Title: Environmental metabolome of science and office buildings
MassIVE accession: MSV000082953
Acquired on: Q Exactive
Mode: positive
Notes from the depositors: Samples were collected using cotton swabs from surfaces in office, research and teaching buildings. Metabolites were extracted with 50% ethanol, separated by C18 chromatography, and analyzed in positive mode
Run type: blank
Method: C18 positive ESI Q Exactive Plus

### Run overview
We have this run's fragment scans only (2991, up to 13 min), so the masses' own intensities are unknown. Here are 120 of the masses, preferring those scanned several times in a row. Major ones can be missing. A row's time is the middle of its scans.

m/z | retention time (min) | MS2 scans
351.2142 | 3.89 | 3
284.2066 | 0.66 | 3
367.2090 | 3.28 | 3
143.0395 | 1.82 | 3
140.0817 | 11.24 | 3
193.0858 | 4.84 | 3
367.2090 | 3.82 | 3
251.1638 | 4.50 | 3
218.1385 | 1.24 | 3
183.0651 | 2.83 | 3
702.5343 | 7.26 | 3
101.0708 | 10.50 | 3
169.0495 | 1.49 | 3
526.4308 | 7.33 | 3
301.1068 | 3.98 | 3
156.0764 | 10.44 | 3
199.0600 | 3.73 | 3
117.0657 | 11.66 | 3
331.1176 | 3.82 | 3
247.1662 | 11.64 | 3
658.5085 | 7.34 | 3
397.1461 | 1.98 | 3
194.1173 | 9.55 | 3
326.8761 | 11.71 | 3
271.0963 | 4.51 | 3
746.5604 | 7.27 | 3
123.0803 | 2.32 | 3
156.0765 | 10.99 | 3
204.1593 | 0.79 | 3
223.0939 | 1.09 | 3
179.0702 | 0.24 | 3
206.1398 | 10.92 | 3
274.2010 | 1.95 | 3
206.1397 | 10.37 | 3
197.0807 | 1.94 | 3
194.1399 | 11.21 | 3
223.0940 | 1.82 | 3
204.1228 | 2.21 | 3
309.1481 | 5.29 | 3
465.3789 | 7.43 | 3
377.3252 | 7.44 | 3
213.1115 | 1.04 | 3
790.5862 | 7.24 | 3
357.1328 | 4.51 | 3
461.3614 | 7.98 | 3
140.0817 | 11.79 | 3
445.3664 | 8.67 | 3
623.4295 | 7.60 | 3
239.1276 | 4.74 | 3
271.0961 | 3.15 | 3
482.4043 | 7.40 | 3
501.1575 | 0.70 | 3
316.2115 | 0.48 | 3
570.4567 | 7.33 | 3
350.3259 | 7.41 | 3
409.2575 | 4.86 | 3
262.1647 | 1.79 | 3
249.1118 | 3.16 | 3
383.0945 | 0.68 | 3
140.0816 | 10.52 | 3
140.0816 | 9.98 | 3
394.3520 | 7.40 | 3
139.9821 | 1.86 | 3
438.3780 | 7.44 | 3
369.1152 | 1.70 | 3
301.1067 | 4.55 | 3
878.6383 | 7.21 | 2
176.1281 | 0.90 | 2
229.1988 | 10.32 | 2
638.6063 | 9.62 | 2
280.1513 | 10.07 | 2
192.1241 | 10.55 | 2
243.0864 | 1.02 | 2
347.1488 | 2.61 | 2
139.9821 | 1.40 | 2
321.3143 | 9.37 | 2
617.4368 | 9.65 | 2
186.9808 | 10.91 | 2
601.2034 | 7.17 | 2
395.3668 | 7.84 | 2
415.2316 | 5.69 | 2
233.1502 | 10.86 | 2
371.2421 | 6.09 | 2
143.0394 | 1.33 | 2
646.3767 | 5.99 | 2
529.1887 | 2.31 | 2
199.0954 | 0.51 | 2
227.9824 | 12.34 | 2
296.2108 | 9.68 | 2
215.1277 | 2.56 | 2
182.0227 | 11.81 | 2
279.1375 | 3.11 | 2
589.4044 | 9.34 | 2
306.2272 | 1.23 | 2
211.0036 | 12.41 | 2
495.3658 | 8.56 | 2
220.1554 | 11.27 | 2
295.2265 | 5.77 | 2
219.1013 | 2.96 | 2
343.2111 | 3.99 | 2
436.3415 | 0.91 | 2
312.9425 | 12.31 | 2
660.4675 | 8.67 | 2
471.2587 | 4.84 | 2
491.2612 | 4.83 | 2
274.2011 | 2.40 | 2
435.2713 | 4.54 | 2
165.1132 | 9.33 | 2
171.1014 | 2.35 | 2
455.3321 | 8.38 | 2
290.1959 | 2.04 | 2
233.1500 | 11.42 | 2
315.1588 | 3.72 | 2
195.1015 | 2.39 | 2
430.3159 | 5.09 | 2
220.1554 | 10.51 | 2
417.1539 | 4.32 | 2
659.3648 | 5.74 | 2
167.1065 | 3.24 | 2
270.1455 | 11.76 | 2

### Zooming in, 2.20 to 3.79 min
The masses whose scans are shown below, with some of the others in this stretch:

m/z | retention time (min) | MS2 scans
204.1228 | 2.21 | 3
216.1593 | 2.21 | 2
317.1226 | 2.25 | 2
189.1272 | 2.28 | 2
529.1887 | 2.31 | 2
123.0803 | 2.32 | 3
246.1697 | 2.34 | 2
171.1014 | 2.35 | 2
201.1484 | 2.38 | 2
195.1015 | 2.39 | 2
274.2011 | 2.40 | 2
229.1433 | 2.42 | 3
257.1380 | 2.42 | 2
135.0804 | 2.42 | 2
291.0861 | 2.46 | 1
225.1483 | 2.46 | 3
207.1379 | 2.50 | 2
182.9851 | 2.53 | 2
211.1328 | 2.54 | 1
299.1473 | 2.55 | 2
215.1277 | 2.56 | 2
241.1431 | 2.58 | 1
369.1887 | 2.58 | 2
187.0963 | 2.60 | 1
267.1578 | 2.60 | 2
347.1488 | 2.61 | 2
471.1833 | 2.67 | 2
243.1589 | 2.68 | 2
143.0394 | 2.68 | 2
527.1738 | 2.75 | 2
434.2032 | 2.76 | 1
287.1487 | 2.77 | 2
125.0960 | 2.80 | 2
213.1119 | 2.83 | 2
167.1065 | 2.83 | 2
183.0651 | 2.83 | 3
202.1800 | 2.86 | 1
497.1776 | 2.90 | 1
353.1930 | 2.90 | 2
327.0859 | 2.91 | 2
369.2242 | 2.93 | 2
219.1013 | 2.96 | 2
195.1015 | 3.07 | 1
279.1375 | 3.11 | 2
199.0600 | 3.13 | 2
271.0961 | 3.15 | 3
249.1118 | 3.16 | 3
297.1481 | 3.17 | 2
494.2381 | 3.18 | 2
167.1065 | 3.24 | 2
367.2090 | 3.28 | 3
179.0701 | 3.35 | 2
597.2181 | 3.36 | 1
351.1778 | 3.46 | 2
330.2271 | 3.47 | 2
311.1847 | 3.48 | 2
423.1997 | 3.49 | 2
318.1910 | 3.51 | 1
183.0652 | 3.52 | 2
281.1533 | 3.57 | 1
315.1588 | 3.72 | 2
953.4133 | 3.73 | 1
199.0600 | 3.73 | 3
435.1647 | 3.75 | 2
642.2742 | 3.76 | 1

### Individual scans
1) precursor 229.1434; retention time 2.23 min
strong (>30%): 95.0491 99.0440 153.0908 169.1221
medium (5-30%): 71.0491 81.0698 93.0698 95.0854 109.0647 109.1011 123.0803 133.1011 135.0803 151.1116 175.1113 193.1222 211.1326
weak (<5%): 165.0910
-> Fragment formulas: 169.1221 C10H17O2+, 99.0440 C5H7O2+, 95.0491 C6H7O+. C12H21O4+; most likely C12H20O4 as [M+H]+. No structure assigned.

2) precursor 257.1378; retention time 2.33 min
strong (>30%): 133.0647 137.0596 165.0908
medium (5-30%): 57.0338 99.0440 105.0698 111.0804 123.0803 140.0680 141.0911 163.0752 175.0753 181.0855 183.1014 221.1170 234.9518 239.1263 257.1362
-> Assigned product ions: 165.0908 C10H13O2+, 137.0596 C8H9O2+, 133.0647 C9H9O+. Ion formula C13H21O5+; adduct and structure open.

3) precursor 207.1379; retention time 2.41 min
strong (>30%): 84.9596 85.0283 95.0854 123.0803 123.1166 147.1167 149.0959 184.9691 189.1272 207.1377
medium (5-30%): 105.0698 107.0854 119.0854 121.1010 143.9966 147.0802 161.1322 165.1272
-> Assigned product ions: 189.1272 C13H17O+, 149.0959 C10H13O+, 147.1167 C11H15+, 123.1166 C9H15+, 95.0854 C7H11+, 85.0283 C4H5O2+. Ion formula C13H19O2+; adduct and structure open.

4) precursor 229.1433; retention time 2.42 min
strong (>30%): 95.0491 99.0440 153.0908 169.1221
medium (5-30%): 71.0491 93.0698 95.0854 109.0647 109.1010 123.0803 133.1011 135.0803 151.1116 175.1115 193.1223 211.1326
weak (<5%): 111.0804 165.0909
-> Fragments: 169.1221 C10H17O2+, 153.0908 C9H13O2+, 151.1116 C10H15O+, 109.0647 C7H9O+, 99.0440 C5H7O2+, 95.0491 C6H7O+. Ion formula C12H21O4+; adduct and structure open.

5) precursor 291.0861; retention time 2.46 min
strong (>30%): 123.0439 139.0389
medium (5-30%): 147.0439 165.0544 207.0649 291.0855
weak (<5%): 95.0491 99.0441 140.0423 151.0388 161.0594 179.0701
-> Assigned product ions: 139.0389 C7H7O3+, 123.0439 C7H7O2+. Neutral formula C15H14O6 ([M+H]+); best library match epicatechin, SMILES Oc1cc(O)c2c(c1)OC(c1ccc(O)c(O)c1)C(O)C2. The spectrum does not separate it from 3`,4,4`,5,7-Pentahydroxyflavan (Oc1cc(O)c2c(c1)OC(c1ccc(O)c(O)c1)CC2O). Class: Flavonoids.

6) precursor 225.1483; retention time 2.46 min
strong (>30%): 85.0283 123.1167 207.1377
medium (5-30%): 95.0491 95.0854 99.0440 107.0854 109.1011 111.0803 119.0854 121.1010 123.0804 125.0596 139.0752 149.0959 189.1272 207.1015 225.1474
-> Fragments: 207.1377 C13H19O2+, 149.0959 C10H13O+, 123.1167 C9H15+, 85.0283 C4H5O2+. Ion formula C13H21O3+; adduct and structure open.

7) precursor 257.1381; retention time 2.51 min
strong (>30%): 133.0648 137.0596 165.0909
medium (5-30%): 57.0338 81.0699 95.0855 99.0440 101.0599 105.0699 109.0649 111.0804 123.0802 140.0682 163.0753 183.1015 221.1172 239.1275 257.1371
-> Peaks explained: 165.0909 C10H13O2+, 137.0596 C8H9O2+, 133.0648 C9H9O+, 99.0440 C5H7O2+. Ion formula C13H21O5+; adduct and structure open.

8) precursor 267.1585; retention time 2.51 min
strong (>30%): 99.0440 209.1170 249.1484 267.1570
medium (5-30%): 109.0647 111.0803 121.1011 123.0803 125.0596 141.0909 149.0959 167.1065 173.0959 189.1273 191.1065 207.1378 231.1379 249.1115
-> Fragments: 249.1484 C15H21O3+, 209.1170 C12H17O3+. Ion formula C15H23O4+; adduct and structure open.

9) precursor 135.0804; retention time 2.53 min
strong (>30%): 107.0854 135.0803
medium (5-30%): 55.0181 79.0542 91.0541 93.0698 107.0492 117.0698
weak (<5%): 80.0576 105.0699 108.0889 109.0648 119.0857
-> Assigned ions: 117.0698 C9H9+, 107.0854 C8H11+, 93.0698 C7H9+, 91.0541 C7H7+, 79.0542 C6H7+, 55.0181 C3H3O+. Ion formula C9H11O+; adduct and structure open.

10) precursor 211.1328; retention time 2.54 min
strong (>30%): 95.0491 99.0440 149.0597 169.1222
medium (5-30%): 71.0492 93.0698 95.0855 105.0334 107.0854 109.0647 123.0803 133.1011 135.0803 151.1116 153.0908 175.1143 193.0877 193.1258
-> Peaks explained: 169.1222 C10H17O2+, 149.0597 C9H9O2+, 99.0440 C5H7O2+, 95.0491 C6H7O+. Ion formula C12H19O3+; adduct and structure open.

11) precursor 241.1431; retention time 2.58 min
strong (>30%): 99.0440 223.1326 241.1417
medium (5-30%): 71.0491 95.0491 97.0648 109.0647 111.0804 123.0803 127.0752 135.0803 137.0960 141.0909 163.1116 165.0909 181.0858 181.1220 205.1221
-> Fragments: 223.1326 C13H19O3+, 205.1221 C13H17O2+, 111.0804 C7H11O+, 99.0440 C5H7O2+. Ion formula C13H21O4+; adduct and structure open.
Structure candidates for C13H20O4 [M+H]+, most likely first:
tridecane-2,5,8,11-tetrone, CCC(=O)CCC(=O)CCC(=O)CCC(C)=O 0.10
tridecane-2,5,8,12-tetrone, CC(=O)CCCC(=O)CCC(=O)CCC(C)=O 0.06
tridecane-2,5,9,12-tetrone, CC(=O)CCC(=O)CCCC(=O)CCC(C)=O 0.06
not listed 0.78

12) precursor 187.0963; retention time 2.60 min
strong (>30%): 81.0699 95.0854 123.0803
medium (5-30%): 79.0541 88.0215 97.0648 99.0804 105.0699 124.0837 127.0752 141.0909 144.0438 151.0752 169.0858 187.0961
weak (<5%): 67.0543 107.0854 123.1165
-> Assigned product ions: 141.0909 C8H13O2+, 95.0854 C7H11+, 81.0699 C6H9+. Ion formula C9H15O4+; adduct and structure open.

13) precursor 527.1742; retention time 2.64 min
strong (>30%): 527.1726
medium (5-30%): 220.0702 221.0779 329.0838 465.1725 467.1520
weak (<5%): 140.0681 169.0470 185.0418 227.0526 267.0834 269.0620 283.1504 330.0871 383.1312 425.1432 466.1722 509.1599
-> Fragments: 467.1520 C20H28NaO11+, 465.1725 C21H30NaO10+, 329.0838 C12H18NaO9+. Ion formula C22H32NaO13+; adduct and structure open. Class: Saccharolipids.

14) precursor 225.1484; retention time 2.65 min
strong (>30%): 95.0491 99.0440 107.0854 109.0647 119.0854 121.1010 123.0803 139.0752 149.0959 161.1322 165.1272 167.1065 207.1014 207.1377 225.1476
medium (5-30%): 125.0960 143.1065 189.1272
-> Peaks explained: 207.1377 C13H19O2+, 161.1322 C12H17+, 149.0959 C10H13O+, 119.0854 C9H11+, 99.0440 C5H7O2+, 95.0491 C6H7O+. Ion formula C13H21O3+; adduct and structure open.

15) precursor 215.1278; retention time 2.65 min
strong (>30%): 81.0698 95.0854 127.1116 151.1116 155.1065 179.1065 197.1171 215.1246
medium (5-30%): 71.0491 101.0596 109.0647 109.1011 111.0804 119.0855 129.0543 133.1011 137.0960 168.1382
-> Peaks explained: 197.1171 C11H17O3+, 179.1065 C11H15O2+, 155.1065 C9H15O2+. Ion formula C11H19O4+; adduct and structure open.

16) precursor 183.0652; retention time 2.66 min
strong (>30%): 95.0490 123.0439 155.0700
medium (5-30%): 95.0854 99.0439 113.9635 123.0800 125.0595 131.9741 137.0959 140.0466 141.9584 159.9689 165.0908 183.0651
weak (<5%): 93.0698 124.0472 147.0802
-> Fragments: 155.0700 C8H11O3+, 123.0439 C7H7O2+, 95.0490 C6H7O+. C9H11O4+; most likely C9H10O4 as [M+H]+. No structure assigned.
Structure candidates for C9H10O4 [M+H]+, most likely first:
Syringaldehyde, COc1cc(C=O)cc(OC)c1O 0.28
5-hydroxy-2,4-dimethoxybenzaldehyde, COc1cc(OC)c(C=O)cc1O 0.03
4-hydroxy-2,5-dimethoxybenzaldehyde, COc1cc(C=O)c(OC)cc1O 0.03
not listed 0.66

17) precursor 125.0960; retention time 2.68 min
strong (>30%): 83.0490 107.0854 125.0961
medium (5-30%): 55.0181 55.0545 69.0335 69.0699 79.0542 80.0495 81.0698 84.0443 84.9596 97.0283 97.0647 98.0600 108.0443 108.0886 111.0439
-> Peaks explained: 107.0854 C8H11+, 97.0647 C6H9O+, 83.0490 C5H7O+, 81.0698 C6H9+, 79.0542 C6H7+, 69.0335 C4H5O+. Ion formula C8H13O+; adduct and structure open.

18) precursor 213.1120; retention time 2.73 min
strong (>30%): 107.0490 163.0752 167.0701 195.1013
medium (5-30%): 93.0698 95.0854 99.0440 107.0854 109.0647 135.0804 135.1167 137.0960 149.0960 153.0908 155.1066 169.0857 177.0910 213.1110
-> Assigned product ions: 167.0701 C9H11O3+, 163.0752 C10H11O2+. Ion formula C11H17O4+; adduct and structure open. Class: Phenols.

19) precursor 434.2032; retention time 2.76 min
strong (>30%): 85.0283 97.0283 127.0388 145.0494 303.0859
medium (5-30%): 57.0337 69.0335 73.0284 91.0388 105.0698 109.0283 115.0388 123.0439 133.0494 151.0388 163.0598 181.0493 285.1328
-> [M+NH4]+ of C19H28O10; a weak lead is OCC1OC(OC2C(O)COC(OCCc3ccccc3)C2O)C(O)C(O)C1O or something close to it. Class: Organooxygen compounds.

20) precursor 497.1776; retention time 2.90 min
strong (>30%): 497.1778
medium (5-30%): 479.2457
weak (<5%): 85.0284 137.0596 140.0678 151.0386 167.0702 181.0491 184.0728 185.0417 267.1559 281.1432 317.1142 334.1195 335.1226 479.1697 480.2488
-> Peaks explained: 185.0417 C6H10NaO5+, 167.0702 C9H11O3+. C25H30NaO9+; most likely C25H30O9 as [M+Na]+. No structure assigned.

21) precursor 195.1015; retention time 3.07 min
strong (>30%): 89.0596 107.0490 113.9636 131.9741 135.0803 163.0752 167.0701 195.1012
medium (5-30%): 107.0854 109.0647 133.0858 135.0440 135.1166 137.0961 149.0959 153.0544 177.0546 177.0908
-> Mass differences fit C2H4 to 167.0701, CH4O to 163.0752, CH2O2 to 149.0959, C2H4O2 to 135.0803. Assigned product ions: 167.0701 C9H11O3+, 163.0752 C10H11O2+, 149.0959 C10H13O+, 135.0803 C9H11O+, 135.0440 C8H7O2+, 107.0490 C7H7O+. C11H15O3+; most likely C11H14O3 as [M+H]+. No structure assigned.

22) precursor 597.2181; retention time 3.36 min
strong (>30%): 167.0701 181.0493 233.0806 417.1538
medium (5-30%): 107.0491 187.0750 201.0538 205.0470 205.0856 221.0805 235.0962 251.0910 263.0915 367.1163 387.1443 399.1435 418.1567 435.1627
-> Mass differences fit C6H12O6 to 417.1538. Assigned ions: 417.1538 C22H25O8+, 251.0910 C13H15O5+, 235.0962 C13H15O4+, 233.0806 C13H13O4+, 181.0493 C9H9O4+, 167.0701 C9H11O3+. [M+H]+ of C28H36O14; a weak lead is COc1cc(C(=O)C2COC(c3cc(OC)c(OC4OC(CO)C(O)C(O)C4O)c(OC)c3)C2CO)cc(OC)c1O or something close to it. Class: Lignan glycosides.

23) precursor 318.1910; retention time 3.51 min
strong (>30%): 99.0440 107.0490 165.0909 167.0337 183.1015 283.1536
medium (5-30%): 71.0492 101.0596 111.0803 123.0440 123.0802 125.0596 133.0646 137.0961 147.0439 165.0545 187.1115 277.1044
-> Mass differences fit H2O + NH3 to 283.1536. Assigned ions: 107.0490 C7H7O+, 99.0440 C5H7O2+. C15H28NO6+; most likely C15H24O6 as [M+NH4]+. No structure assigned.

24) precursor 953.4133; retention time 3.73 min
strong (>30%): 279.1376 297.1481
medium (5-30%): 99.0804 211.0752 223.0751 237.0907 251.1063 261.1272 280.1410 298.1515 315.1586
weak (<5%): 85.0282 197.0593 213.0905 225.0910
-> Fragments: 297.1481 C19H21O3+, 279.1376 C19H19O2+, 251.1063 C17H15O2+, 237.0907 C16H13O2+, 223.0751 C15H11O2+, 211.0752 C14H11O2+. Tentative composition C50H65O18+.
Structure candidates for C25H32O9 [2M+H]+, most likely first:
OCC1OC(OC2CCc3ccc(O)c(c3)-c3cc(ccc3O)CCC(O)C2)C(O)C(O)C1O 0.24
not listed 0.76

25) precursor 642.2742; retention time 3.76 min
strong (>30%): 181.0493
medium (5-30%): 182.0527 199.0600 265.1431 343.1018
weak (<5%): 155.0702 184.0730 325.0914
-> Fragments: 265.1431 C15H21O4+, 181.0493 C9H9O4+. [M+NH4]+ of C30H40O14; a weak lead is COc1cc(C(=O)OCC2OC(OC3CC4(C)COC(C)(C3)C4(O)C=CC(C)=CC(=O)O)C(O)C(O)C2O)cc(OC)c1O or something close to it.

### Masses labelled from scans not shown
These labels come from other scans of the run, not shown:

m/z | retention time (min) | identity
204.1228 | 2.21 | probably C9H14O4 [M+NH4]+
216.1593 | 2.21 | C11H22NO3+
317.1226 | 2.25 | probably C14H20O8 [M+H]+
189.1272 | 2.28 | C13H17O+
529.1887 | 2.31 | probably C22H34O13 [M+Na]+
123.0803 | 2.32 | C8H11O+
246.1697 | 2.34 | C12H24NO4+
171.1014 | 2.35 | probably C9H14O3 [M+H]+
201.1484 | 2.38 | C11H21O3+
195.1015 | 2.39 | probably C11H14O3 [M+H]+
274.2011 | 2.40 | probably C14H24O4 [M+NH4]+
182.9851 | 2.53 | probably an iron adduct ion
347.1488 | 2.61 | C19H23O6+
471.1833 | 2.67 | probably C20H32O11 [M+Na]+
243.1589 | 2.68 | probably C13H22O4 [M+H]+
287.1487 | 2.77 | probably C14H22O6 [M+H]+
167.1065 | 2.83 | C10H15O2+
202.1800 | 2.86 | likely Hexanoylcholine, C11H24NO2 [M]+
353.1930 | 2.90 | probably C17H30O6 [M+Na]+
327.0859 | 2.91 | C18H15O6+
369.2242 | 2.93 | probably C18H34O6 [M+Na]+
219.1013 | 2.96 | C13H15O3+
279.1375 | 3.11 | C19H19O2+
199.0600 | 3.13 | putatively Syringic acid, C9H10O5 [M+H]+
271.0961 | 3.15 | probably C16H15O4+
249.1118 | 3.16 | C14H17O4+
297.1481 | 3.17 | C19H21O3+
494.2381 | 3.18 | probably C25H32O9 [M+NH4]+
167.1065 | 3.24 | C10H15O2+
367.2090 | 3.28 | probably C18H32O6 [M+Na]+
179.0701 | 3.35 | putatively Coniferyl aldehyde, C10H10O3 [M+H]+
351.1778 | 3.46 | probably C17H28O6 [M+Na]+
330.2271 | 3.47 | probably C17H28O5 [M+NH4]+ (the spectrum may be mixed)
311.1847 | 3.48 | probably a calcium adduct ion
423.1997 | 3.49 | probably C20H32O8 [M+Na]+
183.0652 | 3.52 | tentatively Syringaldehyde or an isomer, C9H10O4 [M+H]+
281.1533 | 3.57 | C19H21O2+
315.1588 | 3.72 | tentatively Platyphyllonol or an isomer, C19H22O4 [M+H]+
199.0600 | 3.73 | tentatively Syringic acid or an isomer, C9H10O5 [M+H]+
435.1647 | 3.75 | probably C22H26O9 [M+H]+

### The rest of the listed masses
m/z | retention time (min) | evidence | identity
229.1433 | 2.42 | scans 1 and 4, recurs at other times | probably C12H20O4 [M+H]+ (perhaps background, or a peak's tail)
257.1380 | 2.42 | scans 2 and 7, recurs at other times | C13H21O5+ (perhaps background, or a peak's tail)
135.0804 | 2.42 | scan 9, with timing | probably [M+H-2H2O]+ of the molecule that gives 171.1014 (C9H14O3)
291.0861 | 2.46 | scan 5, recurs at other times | putatively epicatechin or an isomer, C15H14O6 [M+H]+ (perhaps background, or a peak's tail)
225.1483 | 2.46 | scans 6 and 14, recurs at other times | C13H21O3+ (perhaps background, or a peak's tail)
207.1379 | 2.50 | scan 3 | C13H19O2+
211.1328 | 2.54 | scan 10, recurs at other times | C12H19O3+ (perhaps background, or a peak's tail)
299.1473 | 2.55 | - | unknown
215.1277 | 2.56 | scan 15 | C11H19O4+
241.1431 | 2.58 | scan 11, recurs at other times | C13H21O4+ (perhaps background, or a peak's tail)
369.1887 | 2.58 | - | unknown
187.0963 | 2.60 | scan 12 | C9H15O4+
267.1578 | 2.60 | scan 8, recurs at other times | C15H23O4+ (perhaps background, or a peak's tail)
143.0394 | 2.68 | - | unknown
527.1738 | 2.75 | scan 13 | C22H32NaO13+
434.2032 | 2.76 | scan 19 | tentatively OCC1OC(OC2C(O)COC(OCCc3ccccc3)C2O)C(O)C(O)C1O or an isomer, C19H28O10 [M+NH4]+
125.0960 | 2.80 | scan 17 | C8H13O+
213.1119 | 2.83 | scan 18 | C11H17O4+
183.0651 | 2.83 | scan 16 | probably C9H10O4 [M+H]+
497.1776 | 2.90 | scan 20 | probably C25H30O9 [M+Na]+
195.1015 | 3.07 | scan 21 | probably C11H14O3 [M+H]+
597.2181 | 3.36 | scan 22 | tentatively COc1cc(C(=O)C2COC(c3cc(OC)c(OC4OC(CO)C(O)C(O)C4O)c(OC)c3)C2CO)cc(OC)c1O or an isomer, C28H36O14 [M+H]+
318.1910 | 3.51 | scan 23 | probably C15H24O6 [M+NH4]+
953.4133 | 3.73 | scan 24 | tentatively C50H65O18+
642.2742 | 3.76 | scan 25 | tentatively COc1cc(C(=O)OCC2OC(OC3CC4(C)COC(C)(C3)C4(O)C=CC(C)=CC(=O)O)C(O)C(O)C2O)cc(OC)c1O or an isomer, C30H40O14 [M+NH4]+

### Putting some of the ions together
- At 2.35 min, 2 masses probably come from one molecule, C9H14O3: 171.1014 [M+H]+ and 135.0804 [M+H-2H2O]+.